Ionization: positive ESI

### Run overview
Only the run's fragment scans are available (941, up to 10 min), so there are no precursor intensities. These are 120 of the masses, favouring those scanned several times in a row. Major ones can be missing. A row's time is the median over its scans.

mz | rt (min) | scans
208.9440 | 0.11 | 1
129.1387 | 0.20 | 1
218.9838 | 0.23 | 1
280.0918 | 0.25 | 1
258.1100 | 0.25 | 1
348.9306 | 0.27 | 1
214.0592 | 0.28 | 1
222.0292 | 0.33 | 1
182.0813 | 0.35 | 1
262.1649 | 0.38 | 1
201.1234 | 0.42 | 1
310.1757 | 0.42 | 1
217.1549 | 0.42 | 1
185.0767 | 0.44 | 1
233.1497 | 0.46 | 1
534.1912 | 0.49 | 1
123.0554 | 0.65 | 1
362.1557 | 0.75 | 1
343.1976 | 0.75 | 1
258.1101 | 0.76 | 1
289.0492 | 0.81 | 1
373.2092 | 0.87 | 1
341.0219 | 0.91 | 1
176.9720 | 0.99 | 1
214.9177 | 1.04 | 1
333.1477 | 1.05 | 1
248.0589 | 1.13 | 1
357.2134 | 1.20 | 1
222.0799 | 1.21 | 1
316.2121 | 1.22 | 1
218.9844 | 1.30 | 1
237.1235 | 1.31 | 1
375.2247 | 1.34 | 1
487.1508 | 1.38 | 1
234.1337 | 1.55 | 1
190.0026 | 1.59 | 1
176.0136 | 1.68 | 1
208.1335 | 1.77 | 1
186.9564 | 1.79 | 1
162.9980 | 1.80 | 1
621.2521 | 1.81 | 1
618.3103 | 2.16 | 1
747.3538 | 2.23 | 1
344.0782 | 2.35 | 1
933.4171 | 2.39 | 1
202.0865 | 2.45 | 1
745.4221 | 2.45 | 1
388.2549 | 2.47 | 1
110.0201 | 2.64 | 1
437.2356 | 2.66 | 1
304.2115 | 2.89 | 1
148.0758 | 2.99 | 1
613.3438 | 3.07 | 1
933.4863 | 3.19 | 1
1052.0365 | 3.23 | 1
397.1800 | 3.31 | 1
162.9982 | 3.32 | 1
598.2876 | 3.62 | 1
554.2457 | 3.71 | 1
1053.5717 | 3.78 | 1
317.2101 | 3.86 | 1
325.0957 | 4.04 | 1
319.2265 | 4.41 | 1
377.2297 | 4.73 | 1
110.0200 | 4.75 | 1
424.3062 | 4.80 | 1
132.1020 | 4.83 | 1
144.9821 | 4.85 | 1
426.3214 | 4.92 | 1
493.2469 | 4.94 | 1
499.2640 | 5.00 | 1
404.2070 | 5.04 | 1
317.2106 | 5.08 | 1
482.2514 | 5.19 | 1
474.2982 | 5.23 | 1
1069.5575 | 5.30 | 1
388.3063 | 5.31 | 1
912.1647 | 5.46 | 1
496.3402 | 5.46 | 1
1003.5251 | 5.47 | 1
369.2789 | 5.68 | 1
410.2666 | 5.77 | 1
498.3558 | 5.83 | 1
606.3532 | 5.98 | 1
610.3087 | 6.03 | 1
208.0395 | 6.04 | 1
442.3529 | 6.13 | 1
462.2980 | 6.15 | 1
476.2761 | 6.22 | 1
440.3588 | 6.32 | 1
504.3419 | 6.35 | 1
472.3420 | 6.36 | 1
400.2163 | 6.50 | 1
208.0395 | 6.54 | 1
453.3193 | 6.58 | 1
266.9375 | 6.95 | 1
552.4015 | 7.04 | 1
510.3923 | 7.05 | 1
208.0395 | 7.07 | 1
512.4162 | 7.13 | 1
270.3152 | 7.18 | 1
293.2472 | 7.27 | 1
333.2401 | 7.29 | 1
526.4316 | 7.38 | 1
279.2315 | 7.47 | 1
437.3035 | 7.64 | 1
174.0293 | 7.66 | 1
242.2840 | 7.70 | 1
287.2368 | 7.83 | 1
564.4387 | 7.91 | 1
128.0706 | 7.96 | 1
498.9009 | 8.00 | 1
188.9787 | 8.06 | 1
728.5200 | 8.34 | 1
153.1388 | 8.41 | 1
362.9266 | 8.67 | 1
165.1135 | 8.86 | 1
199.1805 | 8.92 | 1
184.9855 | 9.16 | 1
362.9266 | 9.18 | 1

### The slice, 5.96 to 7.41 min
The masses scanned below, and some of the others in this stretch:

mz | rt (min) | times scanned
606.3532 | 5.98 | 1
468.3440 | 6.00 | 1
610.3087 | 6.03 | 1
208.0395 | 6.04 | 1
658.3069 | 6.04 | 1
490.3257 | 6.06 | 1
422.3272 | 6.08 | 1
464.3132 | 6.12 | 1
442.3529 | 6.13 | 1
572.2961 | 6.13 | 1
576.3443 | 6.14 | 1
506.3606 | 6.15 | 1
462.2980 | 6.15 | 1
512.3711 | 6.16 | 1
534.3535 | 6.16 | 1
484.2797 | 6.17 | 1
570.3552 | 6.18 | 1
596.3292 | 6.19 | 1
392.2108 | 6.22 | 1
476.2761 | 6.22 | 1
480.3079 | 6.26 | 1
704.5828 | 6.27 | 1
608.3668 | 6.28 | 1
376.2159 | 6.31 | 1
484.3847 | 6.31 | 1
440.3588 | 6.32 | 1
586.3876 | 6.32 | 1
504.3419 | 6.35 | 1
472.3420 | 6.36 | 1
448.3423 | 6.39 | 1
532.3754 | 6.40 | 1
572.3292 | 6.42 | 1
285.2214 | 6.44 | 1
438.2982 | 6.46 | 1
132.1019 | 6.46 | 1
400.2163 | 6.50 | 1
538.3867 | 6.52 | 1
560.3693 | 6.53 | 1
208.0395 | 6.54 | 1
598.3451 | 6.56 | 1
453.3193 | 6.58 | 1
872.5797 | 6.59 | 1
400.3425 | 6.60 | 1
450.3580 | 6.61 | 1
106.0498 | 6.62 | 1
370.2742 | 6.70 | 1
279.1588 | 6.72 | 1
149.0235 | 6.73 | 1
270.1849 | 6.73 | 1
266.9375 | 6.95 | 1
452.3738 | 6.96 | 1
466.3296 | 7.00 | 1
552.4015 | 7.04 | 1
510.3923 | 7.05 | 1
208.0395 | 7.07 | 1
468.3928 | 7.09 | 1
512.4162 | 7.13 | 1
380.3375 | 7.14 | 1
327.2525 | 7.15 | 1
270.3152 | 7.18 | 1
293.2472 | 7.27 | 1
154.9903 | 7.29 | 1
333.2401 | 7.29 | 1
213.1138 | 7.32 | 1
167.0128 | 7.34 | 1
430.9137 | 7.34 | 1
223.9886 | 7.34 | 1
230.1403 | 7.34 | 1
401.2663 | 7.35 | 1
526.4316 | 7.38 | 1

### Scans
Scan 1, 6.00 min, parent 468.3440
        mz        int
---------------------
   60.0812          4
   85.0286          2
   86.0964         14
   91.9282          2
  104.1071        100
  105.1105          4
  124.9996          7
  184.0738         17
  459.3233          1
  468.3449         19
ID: Probably LPC O-15:0, C23H50NO6P, as [M+H]+. Estimated probability 0.83.
Assigned peaks: 60.0812 = C3H10N+ | 86.0964 = C5H12N+ | 104.1071 = C5H14NO+ | 124.9996 = C2H6O4P+ | 184.0738 = C5H15NO4P+ | 468.3449 = C23H51NO6P+ (precursor)

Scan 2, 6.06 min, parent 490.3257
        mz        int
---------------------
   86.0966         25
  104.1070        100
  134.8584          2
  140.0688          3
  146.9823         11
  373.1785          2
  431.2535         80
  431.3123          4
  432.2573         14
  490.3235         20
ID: Comes out with scan 1, and the two masses fit one molecule, C23H50NO6P, as [M+H]+ there and [M+Na]+ here. Probably LPC O-15:0, C23H50NO6P, as [M+Na]+. Estimated probability 0.72.
Assigned peaks: 86.0966 = C5H12N+ | 104.1070 = C5H14NO+ | 146.9823 = C2H5NaO4P+ | 431.2535 = C20H41NaO6P+ (C3H9N lost) | 490.3235 = C23H50NNaO6P+ (precursor)

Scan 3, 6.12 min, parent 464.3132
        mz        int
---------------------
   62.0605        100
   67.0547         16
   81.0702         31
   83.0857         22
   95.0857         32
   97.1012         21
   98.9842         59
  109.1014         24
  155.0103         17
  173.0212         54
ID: Tentatively the lipid LPE O-18:2 (C23H46NO6P, [M+H]+). Estimated probability 0.55.
Assigned peaks: 62.0605 = C2H8NO+ | 67.0547 = C5H7+ | 81.0702 = C6H9+ | 83.0857 = C6H11+ | 95.0857 = C7H11+ | 97.1012 = C7H13+ | 98.9842 = H4O4P+ | 109.1014 = C8H13+ | 155.0103 = C3H8O5P+ | 173.0212 = C3H10O6P+

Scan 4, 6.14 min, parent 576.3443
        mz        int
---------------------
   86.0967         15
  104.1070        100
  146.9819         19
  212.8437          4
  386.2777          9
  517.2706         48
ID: Best ion formula, uncertain: C30H52NNaO6P+. This ion alone may not settle the call. Estimated probability 0.72.
Assigned peaks: 86.0967 = C5H12N+ | 104.1070 = C5H14NO+ | 146.9819 = C2H5NaO4P+ | 517.2706 = C27H43NaO6P+ (C3H9N lost)

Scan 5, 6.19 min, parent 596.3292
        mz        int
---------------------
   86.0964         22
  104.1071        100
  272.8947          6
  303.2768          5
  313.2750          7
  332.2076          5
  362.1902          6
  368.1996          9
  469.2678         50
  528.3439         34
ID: Low-mass fragments fit 104.1071 C5H14NO+, 86.0964 C5H12N+. Possible markers: 104.1071 (choline), 86.0964 (leucine or isoleucine immonium). No formula scored well. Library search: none.

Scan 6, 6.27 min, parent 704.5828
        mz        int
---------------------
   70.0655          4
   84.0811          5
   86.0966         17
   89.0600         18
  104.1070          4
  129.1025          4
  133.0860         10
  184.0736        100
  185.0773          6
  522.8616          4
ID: Low-mass fragments fit 133.0860 C6H13O3+, 89.0600 C4H9O2+, 86.0966 C5H12N+, 84.0811 C5H10N+. Possible markers: 89.0600 (polyethylene glycol unit). No formula scored well. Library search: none.

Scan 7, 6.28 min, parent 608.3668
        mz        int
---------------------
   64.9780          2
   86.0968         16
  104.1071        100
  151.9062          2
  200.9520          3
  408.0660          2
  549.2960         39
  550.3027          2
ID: Tentatively the lipid LPC 23:4 (C31H56NO7P, [M+Na]+). This ion alone may not settle the call. Estimated probability 0.50.
Assigned peaks: 86.0968 = C5H12N+ | 104.1071 = C5H14NO+ | 549.2960 = C28H47NaO7P+ (C3H9N lost)

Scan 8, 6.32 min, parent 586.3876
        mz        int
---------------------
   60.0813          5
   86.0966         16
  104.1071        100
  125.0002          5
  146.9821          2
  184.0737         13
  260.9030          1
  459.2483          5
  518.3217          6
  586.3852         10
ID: Tentatively the lipid LPC 23:4 (C31H56NO7P, [M+H]+). Estimated probability 0.58.
Assigned peaks: 60.0813 = C3H10N+ | 86.0966 = C5H12N+ | 104.1071 = C5H14NO+ | 125.0002 = C2H6O4P+ | 184.0737 = C5H15NO4P+ | 586.3852 = C31H57NO7P+ (precursor)

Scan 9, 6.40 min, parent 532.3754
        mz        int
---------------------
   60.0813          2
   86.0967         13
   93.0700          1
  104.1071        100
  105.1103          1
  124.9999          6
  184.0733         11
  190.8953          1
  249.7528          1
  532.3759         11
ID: Tentatively the lipid LPC O-20:3 (C28H54NO6P, [M+H]+). Estimated probability 0.80.
Assigned peaks: 86.0967 = C5H12N+ | 104.1071 = C5H14NO+ | 124.9999 = C2H6O4P+ | 184.0733 = C5H15NO4P+ | 532.3759 = C28H55NO6P+ (precursor)

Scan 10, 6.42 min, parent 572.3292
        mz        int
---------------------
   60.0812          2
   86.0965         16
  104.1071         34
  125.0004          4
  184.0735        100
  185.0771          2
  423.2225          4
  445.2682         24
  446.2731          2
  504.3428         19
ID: Low-mass fragments fit 104.1071 C5H14NO+, 86.0965 C5H12N+. Possible markers: 104.1071 (choline). No formula scored well. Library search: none.

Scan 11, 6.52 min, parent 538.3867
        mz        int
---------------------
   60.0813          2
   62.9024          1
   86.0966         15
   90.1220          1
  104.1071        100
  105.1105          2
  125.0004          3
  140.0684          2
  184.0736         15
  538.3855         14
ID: Tentatively the lipid LPC 19:0 (C27H56NO7P, [M+H]+). Estimated probability 0.55.
Assigned peaks: 86.0966 = C5H12N+ | 104.1071 = C5H14NO+ | 184.0736 = C5H15NO4P+ | 538.3855 = C27H57NO7P+ (precursor)

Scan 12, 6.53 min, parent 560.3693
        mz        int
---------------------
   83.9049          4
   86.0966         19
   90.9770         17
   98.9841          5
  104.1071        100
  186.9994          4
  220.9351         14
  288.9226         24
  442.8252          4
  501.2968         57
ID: Comes out with scan 11, and the two masses fit one molecule, C27H56NO7P, as [M+H]+ there and [M+Na]+ here. From this scan alone: Best ion formula, uncertain: C29H55NO7P+. A better scan would help confirm this. Estimated probability 0.59.
Assigned peaks: 86.0966 = C5H12N+ | 98.9841 = H4O4P+ | 104.1071 = C5H14NO+ | 501.2968 = C26H46O7P+ (C3H9N lost)

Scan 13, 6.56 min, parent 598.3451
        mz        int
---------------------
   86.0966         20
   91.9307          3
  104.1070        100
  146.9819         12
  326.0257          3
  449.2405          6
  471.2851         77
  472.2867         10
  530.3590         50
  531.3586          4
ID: Low-mass fragments fit 104.1070 C5H14NO+, 86.0966 C5H12N+. Possible markers: 104.1070 (choline), 86.0966 (leucine or isoleucine immonium). No formula scored well. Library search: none.

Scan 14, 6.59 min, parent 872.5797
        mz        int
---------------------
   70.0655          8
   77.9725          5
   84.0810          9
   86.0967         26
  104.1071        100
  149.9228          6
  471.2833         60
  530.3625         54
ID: Low-mass fragments fit 104.1071 C5H14NO+, 86.0967 C5H12N+, 84.0810 C5H10N+, 70.0655 C4H8N+. Possible markers: 104.1071 (choline), 86.0967 (leucine or isoleucine immonium). No formula scored well. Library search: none.

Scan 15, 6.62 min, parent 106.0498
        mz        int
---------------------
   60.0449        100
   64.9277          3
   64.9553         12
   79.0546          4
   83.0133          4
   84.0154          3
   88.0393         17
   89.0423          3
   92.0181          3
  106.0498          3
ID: [M+H]+ of C3H7NO3; a weak lead is SERINE, NC(CO)C(=O)O or something close to it. Estimated probability 0.64.
Assigned peaks: 60.0449 = C2H6NO+ (CH2O2 lost) | 88.0393 = C3H6NO2+ (H2O lost) | 106.0498 = C3H8NO3+ (precursor)
Chance of each structure for C3H7NO3 [M+H]+: SERINE, NC(CO)C(=O)O 0.42 | not listed 0.58

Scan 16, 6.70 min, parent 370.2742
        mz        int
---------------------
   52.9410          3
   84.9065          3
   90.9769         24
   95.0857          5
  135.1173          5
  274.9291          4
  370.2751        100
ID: Best ion formula, uncertain: C24H36NO2+.

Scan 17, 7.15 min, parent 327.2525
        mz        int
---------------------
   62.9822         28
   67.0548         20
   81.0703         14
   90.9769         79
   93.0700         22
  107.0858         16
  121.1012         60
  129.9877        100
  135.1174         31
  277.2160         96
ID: Best ion formula, uncertain: C19H35O4+. A better scan would help confirm this. Estimated probability 0.89.
Assigned peaks: 67.0548 = C5H7+ | 81.0703 = C6H9+ | 93.0700 = C7H9+ | 107.0858 = C8H11+ | 121.1012 = C9H13+ | 135.1174 = C10H15+ (C9H20O4 lost) | 277.2160 = C18H29O2+

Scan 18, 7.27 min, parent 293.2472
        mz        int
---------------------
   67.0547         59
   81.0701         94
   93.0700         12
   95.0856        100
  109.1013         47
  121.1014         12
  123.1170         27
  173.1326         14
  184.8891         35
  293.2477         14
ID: Tentatively the lipid FA 18:3 methyl ester (C19H32O2, [M+H]+). Estimated probability 0.53.
Assigned peaks: 67.0547 = C5H7+ | 81.0701 = C6H9+ | 93.0700 = C7H9+ | 95.0856 = C7H11+ (C12H22O2 lost) | 109.1013 = C8H13+ (C11H20O2 lost) | 121.1014 = C9H13+ (C10H20O2 lost) | 123.1170 = C9H15+ (C10H18O2 lost) | 293.2477 = C19H33O2+ (precursor)

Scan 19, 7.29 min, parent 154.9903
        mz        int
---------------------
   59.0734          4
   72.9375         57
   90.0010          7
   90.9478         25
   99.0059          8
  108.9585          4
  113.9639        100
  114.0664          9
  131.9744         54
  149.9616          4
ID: Reads as inorganic or metal-containing ion. Estimated probability 0.80.

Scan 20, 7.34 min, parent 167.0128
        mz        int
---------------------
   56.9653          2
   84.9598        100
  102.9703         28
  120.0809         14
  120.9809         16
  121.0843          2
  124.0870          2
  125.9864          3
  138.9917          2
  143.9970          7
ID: Reads as inorganic or metal-containing ion. Estimated probability 0.80.

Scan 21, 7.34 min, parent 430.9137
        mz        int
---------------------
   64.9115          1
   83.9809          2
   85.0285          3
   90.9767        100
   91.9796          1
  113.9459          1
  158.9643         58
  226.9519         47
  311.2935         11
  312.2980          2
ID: Reads as salt cluster ion. Estimated probability 0.84.

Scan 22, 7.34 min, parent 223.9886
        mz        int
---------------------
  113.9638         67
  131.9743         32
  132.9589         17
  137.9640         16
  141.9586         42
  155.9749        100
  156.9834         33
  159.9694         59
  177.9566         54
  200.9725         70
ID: Reads as inorganic or metal-containing ion. Estimated probability 0.80.

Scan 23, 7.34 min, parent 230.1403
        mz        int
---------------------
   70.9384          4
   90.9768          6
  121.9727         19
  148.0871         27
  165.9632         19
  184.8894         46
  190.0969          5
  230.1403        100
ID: Best ion formula, uncertain: C12H16N5+. A better scan would help confirm this.

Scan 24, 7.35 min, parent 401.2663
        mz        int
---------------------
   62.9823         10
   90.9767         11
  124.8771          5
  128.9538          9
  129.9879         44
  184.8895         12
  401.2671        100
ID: The ion is C23H38NaO4+. This ion alone may not settle the call.

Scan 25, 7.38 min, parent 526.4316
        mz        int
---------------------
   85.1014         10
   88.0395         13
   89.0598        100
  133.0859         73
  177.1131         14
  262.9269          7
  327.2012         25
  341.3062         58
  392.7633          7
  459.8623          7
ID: Ion C27H60NO8+, likely [M+NH4]+ of C27H56O8; structure open. Estimated probability 0.77.
Assigned peaks: 85.1014 = C6H13+ | 327.2012 = C14H31O8+ (C13H29N lost)
Chance of each structure for C27H56O8 [M+NH4]+: CCCCCCCCCCCCCOCCOCCOCCOCCOCCOCCOCCO 0.22 | CCCCCCCCCCCC(C)OCCOCCOCCOCCOCCOCCOCCO (in silico) 0.06 | CC(C)CCCCCCCCCCOCCOCCOCCOCCOCCOCCOCCO 0.04 | not listed 0.68

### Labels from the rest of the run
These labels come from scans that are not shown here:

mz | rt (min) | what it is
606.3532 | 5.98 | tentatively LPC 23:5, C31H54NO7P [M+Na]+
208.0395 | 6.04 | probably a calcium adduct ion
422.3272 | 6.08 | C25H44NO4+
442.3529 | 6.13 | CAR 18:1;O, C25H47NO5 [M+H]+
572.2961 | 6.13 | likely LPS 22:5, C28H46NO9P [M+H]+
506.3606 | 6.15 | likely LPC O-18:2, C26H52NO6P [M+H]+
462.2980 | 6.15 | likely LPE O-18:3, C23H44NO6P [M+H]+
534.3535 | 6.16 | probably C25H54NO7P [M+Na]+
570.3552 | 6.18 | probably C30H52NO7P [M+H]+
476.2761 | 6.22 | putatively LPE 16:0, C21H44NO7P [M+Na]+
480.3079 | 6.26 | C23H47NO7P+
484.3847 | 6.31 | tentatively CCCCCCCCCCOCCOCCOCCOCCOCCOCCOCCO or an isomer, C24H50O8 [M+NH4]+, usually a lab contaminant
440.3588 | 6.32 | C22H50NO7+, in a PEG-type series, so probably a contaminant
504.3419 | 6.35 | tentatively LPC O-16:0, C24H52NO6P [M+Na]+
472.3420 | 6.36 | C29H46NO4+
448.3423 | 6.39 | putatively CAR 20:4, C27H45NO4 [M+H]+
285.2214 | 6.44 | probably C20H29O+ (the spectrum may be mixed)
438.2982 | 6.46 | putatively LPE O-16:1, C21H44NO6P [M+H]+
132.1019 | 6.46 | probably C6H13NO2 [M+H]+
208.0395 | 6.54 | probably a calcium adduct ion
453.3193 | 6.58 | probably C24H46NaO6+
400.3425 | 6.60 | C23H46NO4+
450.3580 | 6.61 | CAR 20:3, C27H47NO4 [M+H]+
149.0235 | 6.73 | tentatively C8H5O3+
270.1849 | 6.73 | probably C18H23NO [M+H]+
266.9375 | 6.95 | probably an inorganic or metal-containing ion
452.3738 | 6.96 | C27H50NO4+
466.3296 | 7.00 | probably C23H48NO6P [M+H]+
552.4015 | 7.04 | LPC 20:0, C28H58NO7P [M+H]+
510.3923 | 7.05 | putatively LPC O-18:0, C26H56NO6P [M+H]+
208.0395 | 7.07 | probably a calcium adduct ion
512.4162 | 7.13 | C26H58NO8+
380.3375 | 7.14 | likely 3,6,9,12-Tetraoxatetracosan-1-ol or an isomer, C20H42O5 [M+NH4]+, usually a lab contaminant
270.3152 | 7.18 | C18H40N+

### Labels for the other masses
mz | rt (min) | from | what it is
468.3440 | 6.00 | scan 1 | likely LPC O-15:0, C23H50NO6P [M+H]+
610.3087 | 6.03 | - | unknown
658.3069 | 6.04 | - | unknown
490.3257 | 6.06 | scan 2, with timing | probably [M+Na]+ of the molecule that gives 468.3440 (likely LPC O-15:0)
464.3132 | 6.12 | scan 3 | tentatively LPE O-18:2, C23H46NO6P [M+H]+
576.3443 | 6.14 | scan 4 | tentatively C30H52NNaO6P+
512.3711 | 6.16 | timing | probably [M+H]+ of the molecule that gives 534.3535 (C25H54NO7P)
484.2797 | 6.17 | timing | probably [M+Na]+ of the molecule that gives 462.2980 (likely LPE O-18:3)
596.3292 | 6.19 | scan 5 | unknown
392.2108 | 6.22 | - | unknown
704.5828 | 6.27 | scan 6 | unknown
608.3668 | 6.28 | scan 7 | tentatively LPC 23:4, C31H56NO7P [M+Na]+
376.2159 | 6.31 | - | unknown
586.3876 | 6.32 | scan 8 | tentatively LPC 23:4, C31H56NO7P [M+H]+
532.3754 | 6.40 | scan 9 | tentatively LPC O-20:3, C28H54NO6P [M+H]+
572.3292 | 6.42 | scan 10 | unknown
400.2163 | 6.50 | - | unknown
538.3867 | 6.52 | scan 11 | tentatively LPC 19:0, C27H56NO7P [M+H]+
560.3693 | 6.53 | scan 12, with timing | tentatively C29H55NO7P+, though it may just be [M+Na]+ of the molecule that gives 538.3867 (tentatively LPC 19:0)
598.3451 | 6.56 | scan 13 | unknown
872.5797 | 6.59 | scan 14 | unknown
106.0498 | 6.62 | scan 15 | tentatively SERINE or an isomer, C3H7NO3 [M+H]+
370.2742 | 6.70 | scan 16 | tentatively C24H36NO2+
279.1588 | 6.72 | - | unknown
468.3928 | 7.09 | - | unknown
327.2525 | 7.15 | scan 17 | tentatively C19H35O4+
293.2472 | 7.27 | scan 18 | tentatively FA 18:3 methyl ester, C19H32O2 [M+H]+
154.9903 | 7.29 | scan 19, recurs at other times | probably an inorganic or metal-containing ion (perhaps background, or a peak's tail)
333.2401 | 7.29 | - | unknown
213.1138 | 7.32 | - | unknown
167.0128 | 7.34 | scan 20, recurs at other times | probably an inorganic or metal-containing ion (perhaps background, or a peak's tail)
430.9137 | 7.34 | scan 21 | probably a salt cluster ion
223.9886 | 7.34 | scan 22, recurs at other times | probably an inorganic or metal-containing ion (perhaps background, or a peak's tail)
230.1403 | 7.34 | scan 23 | tentatively C12H16N5+
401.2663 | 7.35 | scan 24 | probably C23H38NaO4+
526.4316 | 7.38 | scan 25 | probably C27H56O8 [M+NH4]+

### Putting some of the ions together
- At 6.00 min, 2 masses probably come from one molecule, likely LPC O-15:0 (C23H50NO6P): 468.3440 [M+H]+ and 490.3257 [M+Na]+.
- At 6.15 min, 2 masses probably come from one molecule, likely LPE O-18:3 (C23H44NO6P): 462.2980 [M+H]+ and 484.2797 [M+Na]+.
- At 6.16 min, 2 masses probably come from one molecule, C25H54NO7P: 534.3535 [M+Na]+ and 512.3711 [M+H]+.